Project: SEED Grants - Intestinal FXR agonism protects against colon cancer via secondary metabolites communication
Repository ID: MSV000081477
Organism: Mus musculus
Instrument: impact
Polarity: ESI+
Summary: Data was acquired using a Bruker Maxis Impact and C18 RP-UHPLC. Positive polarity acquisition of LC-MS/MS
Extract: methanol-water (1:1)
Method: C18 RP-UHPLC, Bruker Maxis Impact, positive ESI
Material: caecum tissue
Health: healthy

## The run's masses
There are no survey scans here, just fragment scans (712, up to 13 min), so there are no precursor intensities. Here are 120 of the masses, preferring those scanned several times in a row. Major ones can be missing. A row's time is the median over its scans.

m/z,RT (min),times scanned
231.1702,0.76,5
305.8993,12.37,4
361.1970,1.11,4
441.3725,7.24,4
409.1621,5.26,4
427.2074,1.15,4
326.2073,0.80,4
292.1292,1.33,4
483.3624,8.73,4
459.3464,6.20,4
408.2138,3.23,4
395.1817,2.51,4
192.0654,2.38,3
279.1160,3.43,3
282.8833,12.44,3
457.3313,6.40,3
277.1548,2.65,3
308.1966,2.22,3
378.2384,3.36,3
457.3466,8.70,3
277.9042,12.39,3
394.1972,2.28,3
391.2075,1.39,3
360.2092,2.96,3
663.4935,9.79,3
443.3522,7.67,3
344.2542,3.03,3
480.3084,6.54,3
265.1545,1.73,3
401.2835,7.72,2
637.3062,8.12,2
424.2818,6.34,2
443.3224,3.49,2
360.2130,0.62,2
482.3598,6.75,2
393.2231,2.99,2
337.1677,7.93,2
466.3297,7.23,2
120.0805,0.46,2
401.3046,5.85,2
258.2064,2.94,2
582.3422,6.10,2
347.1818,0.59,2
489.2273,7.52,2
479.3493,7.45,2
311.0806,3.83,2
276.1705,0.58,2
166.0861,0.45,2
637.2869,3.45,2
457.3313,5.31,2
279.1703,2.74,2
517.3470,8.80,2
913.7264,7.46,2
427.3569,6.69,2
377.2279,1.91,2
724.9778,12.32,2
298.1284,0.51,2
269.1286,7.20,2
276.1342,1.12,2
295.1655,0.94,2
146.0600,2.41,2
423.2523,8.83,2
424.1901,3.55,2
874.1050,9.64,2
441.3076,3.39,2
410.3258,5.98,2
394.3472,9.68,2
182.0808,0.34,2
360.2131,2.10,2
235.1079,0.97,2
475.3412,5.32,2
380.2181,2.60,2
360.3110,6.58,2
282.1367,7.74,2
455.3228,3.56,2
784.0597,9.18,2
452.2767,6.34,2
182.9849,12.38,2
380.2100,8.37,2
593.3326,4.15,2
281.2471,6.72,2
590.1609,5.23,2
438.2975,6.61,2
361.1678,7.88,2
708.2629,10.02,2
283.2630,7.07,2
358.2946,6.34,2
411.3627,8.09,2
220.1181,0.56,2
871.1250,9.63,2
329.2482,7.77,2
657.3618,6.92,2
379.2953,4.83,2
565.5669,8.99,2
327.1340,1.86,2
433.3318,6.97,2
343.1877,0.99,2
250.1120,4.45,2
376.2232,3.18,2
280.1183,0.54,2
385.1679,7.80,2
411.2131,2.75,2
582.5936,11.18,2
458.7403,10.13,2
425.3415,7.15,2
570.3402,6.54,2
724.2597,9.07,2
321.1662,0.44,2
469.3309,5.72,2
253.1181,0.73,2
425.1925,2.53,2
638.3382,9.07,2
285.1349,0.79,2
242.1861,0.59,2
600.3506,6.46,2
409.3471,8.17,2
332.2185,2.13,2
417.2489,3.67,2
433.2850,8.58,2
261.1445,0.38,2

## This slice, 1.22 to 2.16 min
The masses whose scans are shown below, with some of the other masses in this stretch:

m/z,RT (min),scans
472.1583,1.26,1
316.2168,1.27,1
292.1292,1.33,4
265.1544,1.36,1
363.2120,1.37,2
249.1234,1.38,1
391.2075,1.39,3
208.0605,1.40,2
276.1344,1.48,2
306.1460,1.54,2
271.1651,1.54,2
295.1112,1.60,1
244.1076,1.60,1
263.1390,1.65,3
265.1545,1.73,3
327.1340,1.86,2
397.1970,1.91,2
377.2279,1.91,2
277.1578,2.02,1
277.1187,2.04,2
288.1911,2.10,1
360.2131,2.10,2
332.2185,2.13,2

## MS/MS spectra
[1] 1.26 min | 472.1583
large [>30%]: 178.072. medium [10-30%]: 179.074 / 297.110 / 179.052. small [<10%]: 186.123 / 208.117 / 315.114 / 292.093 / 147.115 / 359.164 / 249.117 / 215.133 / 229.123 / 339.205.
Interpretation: Tentative composition C20H22N7O7+. This scan alone may not settle the call.
Peak assignments:
  178.072: C7H8N5O+
  186.123: C8H16N3O2+
  292.093: C14H10N7O+
Structure candidates for C20H21N7O7 [M+H]+, most likely first:
  0.21 10-Formyldihydrofolate, Nc1nc2c(c(=O)[nH]1)N=C(CN(C=O)c1ccc(C(=O)NC(CCC(=O)O)C(=O)O)cc1)CN2
  0.79 other

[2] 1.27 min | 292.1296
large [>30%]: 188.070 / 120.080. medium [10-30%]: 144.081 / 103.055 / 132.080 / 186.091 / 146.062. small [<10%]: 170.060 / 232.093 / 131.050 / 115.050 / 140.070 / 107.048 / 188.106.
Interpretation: Tentative composition C14H18N3O4+. This scan alone may not settle the call.
Peak assignments:
  103.055: C8H7+
  115.050: C4H7N2O2+
  120.080: C8H10N+
  131.050: C9H7O+
  132.080: C9H10N+
  140.070: C7H10NO2+
  144.081: C10H10N+
  170.060: C11H8NO+
  186.091: C12H12NO+
  188.070: C11H10NO2+
  188.106: C12H14NO+

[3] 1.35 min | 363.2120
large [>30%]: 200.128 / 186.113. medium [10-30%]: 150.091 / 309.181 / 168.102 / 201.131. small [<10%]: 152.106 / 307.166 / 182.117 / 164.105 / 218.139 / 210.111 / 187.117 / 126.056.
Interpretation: C16H31N2O7+; most likely C16H30N2O7 as [M+H]+. No structure assigned.
Peak assignments:
  150.091: C9H12NO+
  152.106: C9H14NO+
  168.102: C9H14NO2+
  182.117: C10H16NO2+
  186.113: C9H16NO3+
  200.128: C10H18NO3+
  309.181: C16H25N2O4+

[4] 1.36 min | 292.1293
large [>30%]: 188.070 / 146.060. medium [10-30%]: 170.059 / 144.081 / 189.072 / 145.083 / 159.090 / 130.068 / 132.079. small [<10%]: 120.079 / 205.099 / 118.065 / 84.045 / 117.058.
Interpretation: Tentatively NC(CO)C(=O)NC(Cc1c[nH]c2ccccc12)C(=O)O or a related isomer (C14H17N3O4, [M+H]+).
Peak assignments:
  84.045: C4H6NO+
  118.065: C8H8N+
  132.079: C9H10N+
  144.081: C10H10N+
  146.060: C9H8NO+
  170.059: C11H8NO+
  188.070: C11H10NO2+

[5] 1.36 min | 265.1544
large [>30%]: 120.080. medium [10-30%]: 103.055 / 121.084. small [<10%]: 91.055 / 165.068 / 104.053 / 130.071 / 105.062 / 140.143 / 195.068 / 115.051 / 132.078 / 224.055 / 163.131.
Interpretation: C14H21N2O3+; most likely C14H20N2O3 as [M+H]+. No structure assigned. This scan alone may not settle the call.
Peak assignments:
  91.055: C7H7+
  103.055: C8H7+
  115.051: C4H7N2O2+
  120.080: C8H10N+
  140.143: C9H18N+

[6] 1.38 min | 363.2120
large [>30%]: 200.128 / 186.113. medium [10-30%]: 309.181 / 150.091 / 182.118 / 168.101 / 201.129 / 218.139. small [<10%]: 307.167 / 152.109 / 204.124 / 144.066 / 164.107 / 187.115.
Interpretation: C16H31N2O7+; most likely C16H30N2O7 as [M+H]+. No structure assigned.
Peak assignments:
  144.066: C6H10NO3+
  150.091: C9H12NO+
  164.107: C10H14NO+
  168.101: C9H14NO2+
  182.118: C10H16NO2+
  186.113: C9H16NO3+
  200.128: C10H18NO3+
  218.139: C10H20NO4+
  309.181: C16H25N2O4+

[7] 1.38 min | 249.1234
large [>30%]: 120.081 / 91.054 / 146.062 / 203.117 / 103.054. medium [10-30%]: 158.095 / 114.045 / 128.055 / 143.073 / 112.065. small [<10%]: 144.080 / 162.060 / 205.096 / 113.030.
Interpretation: Tentative composition C13H17N2O3+. Likely class: Carboxylic acids and derivatives.
Peak assignments:
  91.054: C7H7+
  103.054: C8H7+
  120.081: C8H10N+
  143.073: C10H9N+•
  144.080: C10H10N+
  203.117: C12H15N2O+
  205.096: C11H13N2O2+
Structure candidates for C13H16N2O3 [M+H]+, most likely first:
  0.16 2-oxo-5-phenyl-N-propyl-1,3-oxazolidine-3-carboxamide, CCCNC(=O)N1CC(c2ccccc2)OC1=O
  0.84 other

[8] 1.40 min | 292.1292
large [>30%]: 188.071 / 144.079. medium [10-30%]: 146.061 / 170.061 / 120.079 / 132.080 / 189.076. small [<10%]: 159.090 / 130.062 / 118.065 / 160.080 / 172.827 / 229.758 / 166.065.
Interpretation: Tentative composition C14H18N3O4+. This scan alone may not settle the call.

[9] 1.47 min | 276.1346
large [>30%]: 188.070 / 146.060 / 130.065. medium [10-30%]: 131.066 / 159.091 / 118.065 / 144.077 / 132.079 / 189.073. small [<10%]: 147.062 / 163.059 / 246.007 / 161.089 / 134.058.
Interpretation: Tentatively Alanyl-tryptophan, CC(N)C(=O)NC(Cc1c[nH]c2ccccc12)C(=O)O or a related isomer (C14H17N3O3, [M+H]+).
Peak assignments:
  118.065: C8H8N+
  130.065: C9H8N+
  144.077: C5H10N3O2+
  146.060: C9H8NO+
  159.091: C10H11N2+
  188.070: C11H10NO2+

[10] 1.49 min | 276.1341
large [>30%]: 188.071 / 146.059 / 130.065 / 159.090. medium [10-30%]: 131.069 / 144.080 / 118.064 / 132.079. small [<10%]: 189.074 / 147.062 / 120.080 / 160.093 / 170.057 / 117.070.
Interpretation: Tentatively Alanyl-tryptophan, CC(N)C(=O)NC(Cc1c[nH]c2ccccc12)C(=O)O or a related isomer (C14H17N3O3, [M+H]+).
Peak assignments:
  117.070: C9H9+
  118.064: C8H8N+
  120.080: C8H10N+
  130.065: C9H8N+
  144.080: C10H10N+
  146.059: C9H8NO+
  159.090: C10H11N2+
  188.071: C11H10NO2+

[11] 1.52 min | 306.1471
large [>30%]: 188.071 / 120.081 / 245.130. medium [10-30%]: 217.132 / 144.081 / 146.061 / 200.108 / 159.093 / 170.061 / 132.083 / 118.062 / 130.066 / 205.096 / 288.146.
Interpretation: Fragments with one fitting formula: 144.081 C10H10N+, 120.081 C8H10N+.

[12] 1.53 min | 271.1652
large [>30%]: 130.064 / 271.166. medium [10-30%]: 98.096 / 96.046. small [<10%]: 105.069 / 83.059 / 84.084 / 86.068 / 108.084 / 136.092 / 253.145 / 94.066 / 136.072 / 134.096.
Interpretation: C13H23N2O4+; most likely C13H22N2O4 as [M+H]+. No structure assigned. This scan alone may not settle the call.
Peak assignments:
  94.066: C6H8N+
  98.096: C6H12N+
  105.069: C8H9+
  130.064: C9H8N+
  134.096: C9H12N+
  271.166: C13H23N2O4+ (precursor)

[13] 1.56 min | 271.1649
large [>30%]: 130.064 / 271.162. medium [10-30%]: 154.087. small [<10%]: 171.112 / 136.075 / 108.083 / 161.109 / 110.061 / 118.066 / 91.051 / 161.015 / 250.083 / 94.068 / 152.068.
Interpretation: Fragments with one fitting formula: 154.087 C8H12NO2+, 136.075 C8H10NO+. Candidate ion formulas, none certain: C13H23N2O4+ 0.22.

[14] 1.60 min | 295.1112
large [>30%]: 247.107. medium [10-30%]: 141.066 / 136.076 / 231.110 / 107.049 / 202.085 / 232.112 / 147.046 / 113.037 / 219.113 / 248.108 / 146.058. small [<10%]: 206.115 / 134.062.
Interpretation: Tentative composition C14H19N2O3S+.
Peak assignments:
  107.049: C7H7O+
  136.076: C8H10NO+
  141.066: C6H9N2O2+
  202.085: C12H12NO2+
  219.113: C12H15N2O2+
  247.107: C13H15N2O3+
Structure candidates for C14H18N2O3S [M+H]+, most likely first:
  0.40 CSCCC1NC(=O)C(Cc2ccc(O)cc2)NC1=O
  0.60 other

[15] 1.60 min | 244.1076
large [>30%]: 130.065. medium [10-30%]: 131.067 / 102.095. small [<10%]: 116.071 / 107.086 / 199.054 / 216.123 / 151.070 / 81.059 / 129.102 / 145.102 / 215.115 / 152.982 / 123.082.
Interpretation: Tentative composition C13H14N3O2+.
Peak assignments:
  107.086: C8H11+
  116.071: C5H10NO2+
  130.065: C9H8N+

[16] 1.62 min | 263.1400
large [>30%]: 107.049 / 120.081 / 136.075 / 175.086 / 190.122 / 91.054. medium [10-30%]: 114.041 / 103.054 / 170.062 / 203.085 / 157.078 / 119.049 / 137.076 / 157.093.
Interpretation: Tentative composition C14H19N2O3+. This scan alone may not settle the call.
Peak assignments:
  91.054: C7H7+
  103.054: C8H7+
  107.049: C7H7O+
  119.049: C8H7O+
  120.081: C8H10N+
  136.075: C8H10NO+
  175.086: C10H11N2O+
  190.122: C12H16NO+

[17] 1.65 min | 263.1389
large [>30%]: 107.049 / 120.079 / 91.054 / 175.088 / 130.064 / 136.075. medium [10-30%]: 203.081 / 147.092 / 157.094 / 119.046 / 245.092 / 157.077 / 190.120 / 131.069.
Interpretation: C14H19N2O3+; most likely C14H18N2O3 as [M+H]+. No structure assigned.
Peak assignments:
  91.054: C7H7+
  107.049: C7H7O+
  130.064: C9H8N+
  136.075: C8H10NO+
  147.092: C9H11N2+
  203.081: C11H11N2O2+

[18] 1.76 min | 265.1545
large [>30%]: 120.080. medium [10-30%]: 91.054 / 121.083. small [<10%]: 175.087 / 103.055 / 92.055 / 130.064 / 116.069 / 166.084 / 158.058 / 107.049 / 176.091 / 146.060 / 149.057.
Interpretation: C14H21N2O3+; most likely C14H20N2O3 as [M+H]+. No structure assigned. This scan alone may not settle the call.
Peak assignments:
  91.054: C7H7+
  120.080: C8H10N+
  130.064: C9H8N+
  175.087: C10H11N2O+
Structure candidates for C14H20N2O3 [M+H]+, most likely first:
  0.04 2-(butylcarbamoylamino)-3-phenylpropanoic acid, CCCCNC(=O)NC(Cc1ccccc1)C(=O)O
  0.04 Phenamide, CC(C)(N)CC(=O)NC(Cc1ccccc1)C(=O)O
  0.03 2-(butan-2-ylcarbamoylamino)-3-phenylpropanoic acid, CCC(C)NC(=O)NC(Cc1ccccc1)C(=O)O
  0.89 other

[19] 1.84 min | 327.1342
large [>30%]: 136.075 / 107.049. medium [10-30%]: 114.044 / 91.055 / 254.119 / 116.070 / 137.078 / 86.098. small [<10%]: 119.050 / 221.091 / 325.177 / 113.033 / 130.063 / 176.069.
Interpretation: C18H19N2O4+; most likely C18H18N2O4 as [M+H]+. No structure assigned. This scan alone may not settle the call.
Peak assignments:
  107.049: C7H7O+
  116.070: C5H10NO2+
  119.050: C8H7O+
  136.075: C8H10NO+
  221.091: C11H13N2O3+
Structure candidates for C18H18N2O4 [M+H]+, most likely first:
  0.38 O=C1NC(Cc2ccc(O)cc2)C(=O)NC1Cc1ccc(O)cc1
  0.62 other

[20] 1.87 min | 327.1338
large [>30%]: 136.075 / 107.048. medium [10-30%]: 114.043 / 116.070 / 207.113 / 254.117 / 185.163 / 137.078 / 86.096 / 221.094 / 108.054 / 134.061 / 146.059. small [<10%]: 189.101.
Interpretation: C18H19N2O4+; most likely C18H18N2O4 as [M+H]+. No structure assigned.
Peak assignments:
  86.096: C5H12N+
  107.048: C7H7O+
  116.070: C5H10NO2+
  134.061: C8H8NO+
  136.075: C8H10NO+
  146.059: C9H8NO+
  189.101: C11H13N2O+
  207.113: C11H15N2O2+
  254.117: C16H16NO2+
Structure candidates for C18H18N2O4 [M+H]+, most likely first:
  0.47 O=C1NC(Cc2ccc(O)cc2)C(=O)NC1Cc1ccc(O)cc1
  0.53 other

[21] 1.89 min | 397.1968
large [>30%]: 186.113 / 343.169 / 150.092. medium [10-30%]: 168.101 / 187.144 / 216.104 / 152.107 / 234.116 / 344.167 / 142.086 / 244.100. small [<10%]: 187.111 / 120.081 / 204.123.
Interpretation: Fragments with one fitting formula: 152.107 C9H14NO+, 150.092 C9H12NO+, 142.086 C7H12NO2+, 120.081 C8H10N+.

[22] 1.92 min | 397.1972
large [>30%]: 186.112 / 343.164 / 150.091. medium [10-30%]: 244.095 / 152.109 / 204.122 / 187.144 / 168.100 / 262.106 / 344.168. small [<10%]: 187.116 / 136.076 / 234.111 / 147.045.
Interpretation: Mass differences fit 3 H2O to 343.164. Fragments with one fitting formula: 150.091 C9H12NO+.

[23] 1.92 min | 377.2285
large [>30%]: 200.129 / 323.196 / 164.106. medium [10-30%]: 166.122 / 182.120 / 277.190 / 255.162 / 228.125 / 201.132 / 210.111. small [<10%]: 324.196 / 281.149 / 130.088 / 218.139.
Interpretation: Mass differences fit 3 H2O to 323.196. Candidate ion formulas, none certain: C17H33N2O7+ 0.08.

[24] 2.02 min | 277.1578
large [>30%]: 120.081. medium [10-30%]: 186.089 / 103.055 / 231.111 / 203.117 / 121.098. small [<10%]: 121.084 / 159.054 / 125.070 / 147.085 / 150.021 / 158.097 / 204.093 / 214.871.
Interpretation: Fragments with one fitting formula: 103.055 C8H7+.

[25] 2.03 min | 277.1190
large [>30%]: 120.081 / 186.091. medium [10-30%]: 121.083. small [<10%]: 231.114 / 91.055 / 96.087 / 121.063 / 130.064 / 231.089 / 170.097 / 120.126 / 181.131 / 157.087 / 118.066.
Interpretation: C14H17N2O4+; most likely C14H16N2O4 as [M+H]+. No structure assigned. Likely class: Carboxylic acids and derivatives. This scan alone may not settle the call.
Peak assignments:
  91.055: C7H7+
  118.066: C8H8N+
  120.081: C8H10N+
  130.064: C9H8N+
  186.091: C12H12NO+

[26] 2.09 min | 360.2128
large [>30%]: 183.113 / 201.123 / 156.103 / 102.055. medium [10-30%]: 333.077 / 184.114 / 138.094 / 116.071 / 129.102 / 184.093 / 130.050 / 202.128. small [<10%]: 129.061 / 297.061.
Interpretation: Tentative composition C16H30N3O6+.
Peak assignments:
  102.055: C4H8NO2+
  116.071: C5H10NO2+
  129.102: C6H13N2O+
  130.050: C5H8NO3+
  183.113: C9H15N2O2+
  184.093: C4H14N3O5+
  201.123: C9H17N2O3+
Structure candidates for C16H29N3O6 [M+H]+, most likely first:
  0.07 Glu-Val-Leu, CC(C)CC(NC(=O)C(NC(=O)C(N)CCC(=O)O)C(C)C)C(=O)O
  0.07 Glu-Val-Ile, CCC(C)C(NC(=O)C(NC(=O)C(N)CCC(=O)O)C(C)C)C(=O)O
  0.04 Asp-Ile-Leu, CCC(C)C(NC(=O)C(N)CC(=O)O)C(=O)NC(CC(C)C)C(=O)O
  0.82 other

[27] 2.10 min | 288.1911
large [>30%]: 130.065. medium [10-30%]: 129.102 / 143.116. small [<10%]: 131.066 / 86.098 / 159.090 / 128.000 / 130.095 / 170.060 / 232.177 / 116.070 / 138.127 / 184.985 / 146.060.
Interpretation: C13H26N3O4+; most likely C13H25N3O4 as [M+H]+. No structure assigned. This scan alone may not settle the call.
Peak assignments:
  129.102: C6H13N2O+
  130.065: C9H8N+
  159.090: C10H11N2+
Structure candidates for C13H25N3O4 [M+H]+, most likely first:
  0.13 Gly-Val-Ile, CCC(C)C(NC(=O)C(NC(=O)CN)C(C)C)C(=O)O
  0.06 Gly-Ile-Val, CCC(C)C(NC(=O)CN)C(=O)NC(C(=O)O)C(C)C
  0.06 Gly-Val-Leu, CC(C)CC(NC(=O)C(NC(=O)CN)C(C)C)C(=O)O
  0.75 other

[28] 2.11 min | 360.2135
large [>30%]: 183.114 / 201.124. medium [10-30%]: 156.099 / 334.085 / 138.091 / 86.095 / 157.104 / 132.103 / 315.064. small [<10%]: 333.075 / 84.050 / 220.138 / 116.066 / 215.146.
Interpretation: Tentative composition C16H30N3O6+. The call may need more than this one scan.

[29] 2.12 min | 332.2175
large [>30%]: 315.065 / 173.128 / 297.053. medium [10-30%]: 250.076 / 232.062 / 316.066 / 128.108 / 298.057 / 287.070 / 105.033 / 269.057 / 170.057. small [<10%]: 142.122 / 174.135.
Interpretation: Fragments with one fitting formula: 174.135 C6H16N5O+, 173.128 C8H17N2O2+.

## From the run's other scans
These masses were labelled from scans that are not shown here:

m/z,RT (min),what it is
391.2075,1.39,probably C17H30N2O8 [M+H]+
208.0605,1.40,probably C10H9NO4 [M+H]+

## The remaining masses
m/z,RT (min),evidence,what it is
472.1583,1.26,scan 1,tentatively C20H22N7O7+
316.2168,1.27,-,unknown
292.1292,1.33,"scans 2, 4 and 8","tentatively NC(CO)C(=O)NC(Cc1c[nH]c2ccccc12)C(=O)O or an isomer, C14H17N3O4 [M+H]+"
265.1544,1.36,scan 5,probably C14H20N2O3 [M+H]+
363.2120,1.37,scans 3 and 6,probably C16H30N2O7 [M+H]+
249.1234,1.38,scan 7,tentatively C13H17N2O3+
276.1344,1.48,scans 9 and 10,"tentatively Alanyl-tryptophan or an isomer, C14H17N3O3 [M+H]+"
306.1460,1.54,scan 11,unknown
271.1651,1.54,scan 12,probably C13H22N2O4 [M+H]+
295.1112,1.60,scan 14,tentatively C14H19N2O3S+
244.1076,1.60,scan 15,tentatively C13H14N3O2+
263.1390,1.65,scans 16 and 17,probably C14H18N2O3 [M+H]+
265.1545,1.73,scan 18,probably C14H20N2O3 [M+H]+
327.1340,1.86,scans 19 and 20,probably C18H18N2O4 [M+H]+
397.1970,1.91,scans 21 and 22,unknown
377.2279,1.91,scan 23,unknown
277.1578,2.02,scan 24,unknown
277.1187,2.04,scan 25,probably C14H16N2O4 [M+H]+
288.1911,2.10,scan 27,probably C13H25N3O4 [M+H]+
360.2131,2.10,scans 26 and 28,tentatively C16H30N3O6+
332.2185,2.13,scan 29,unknown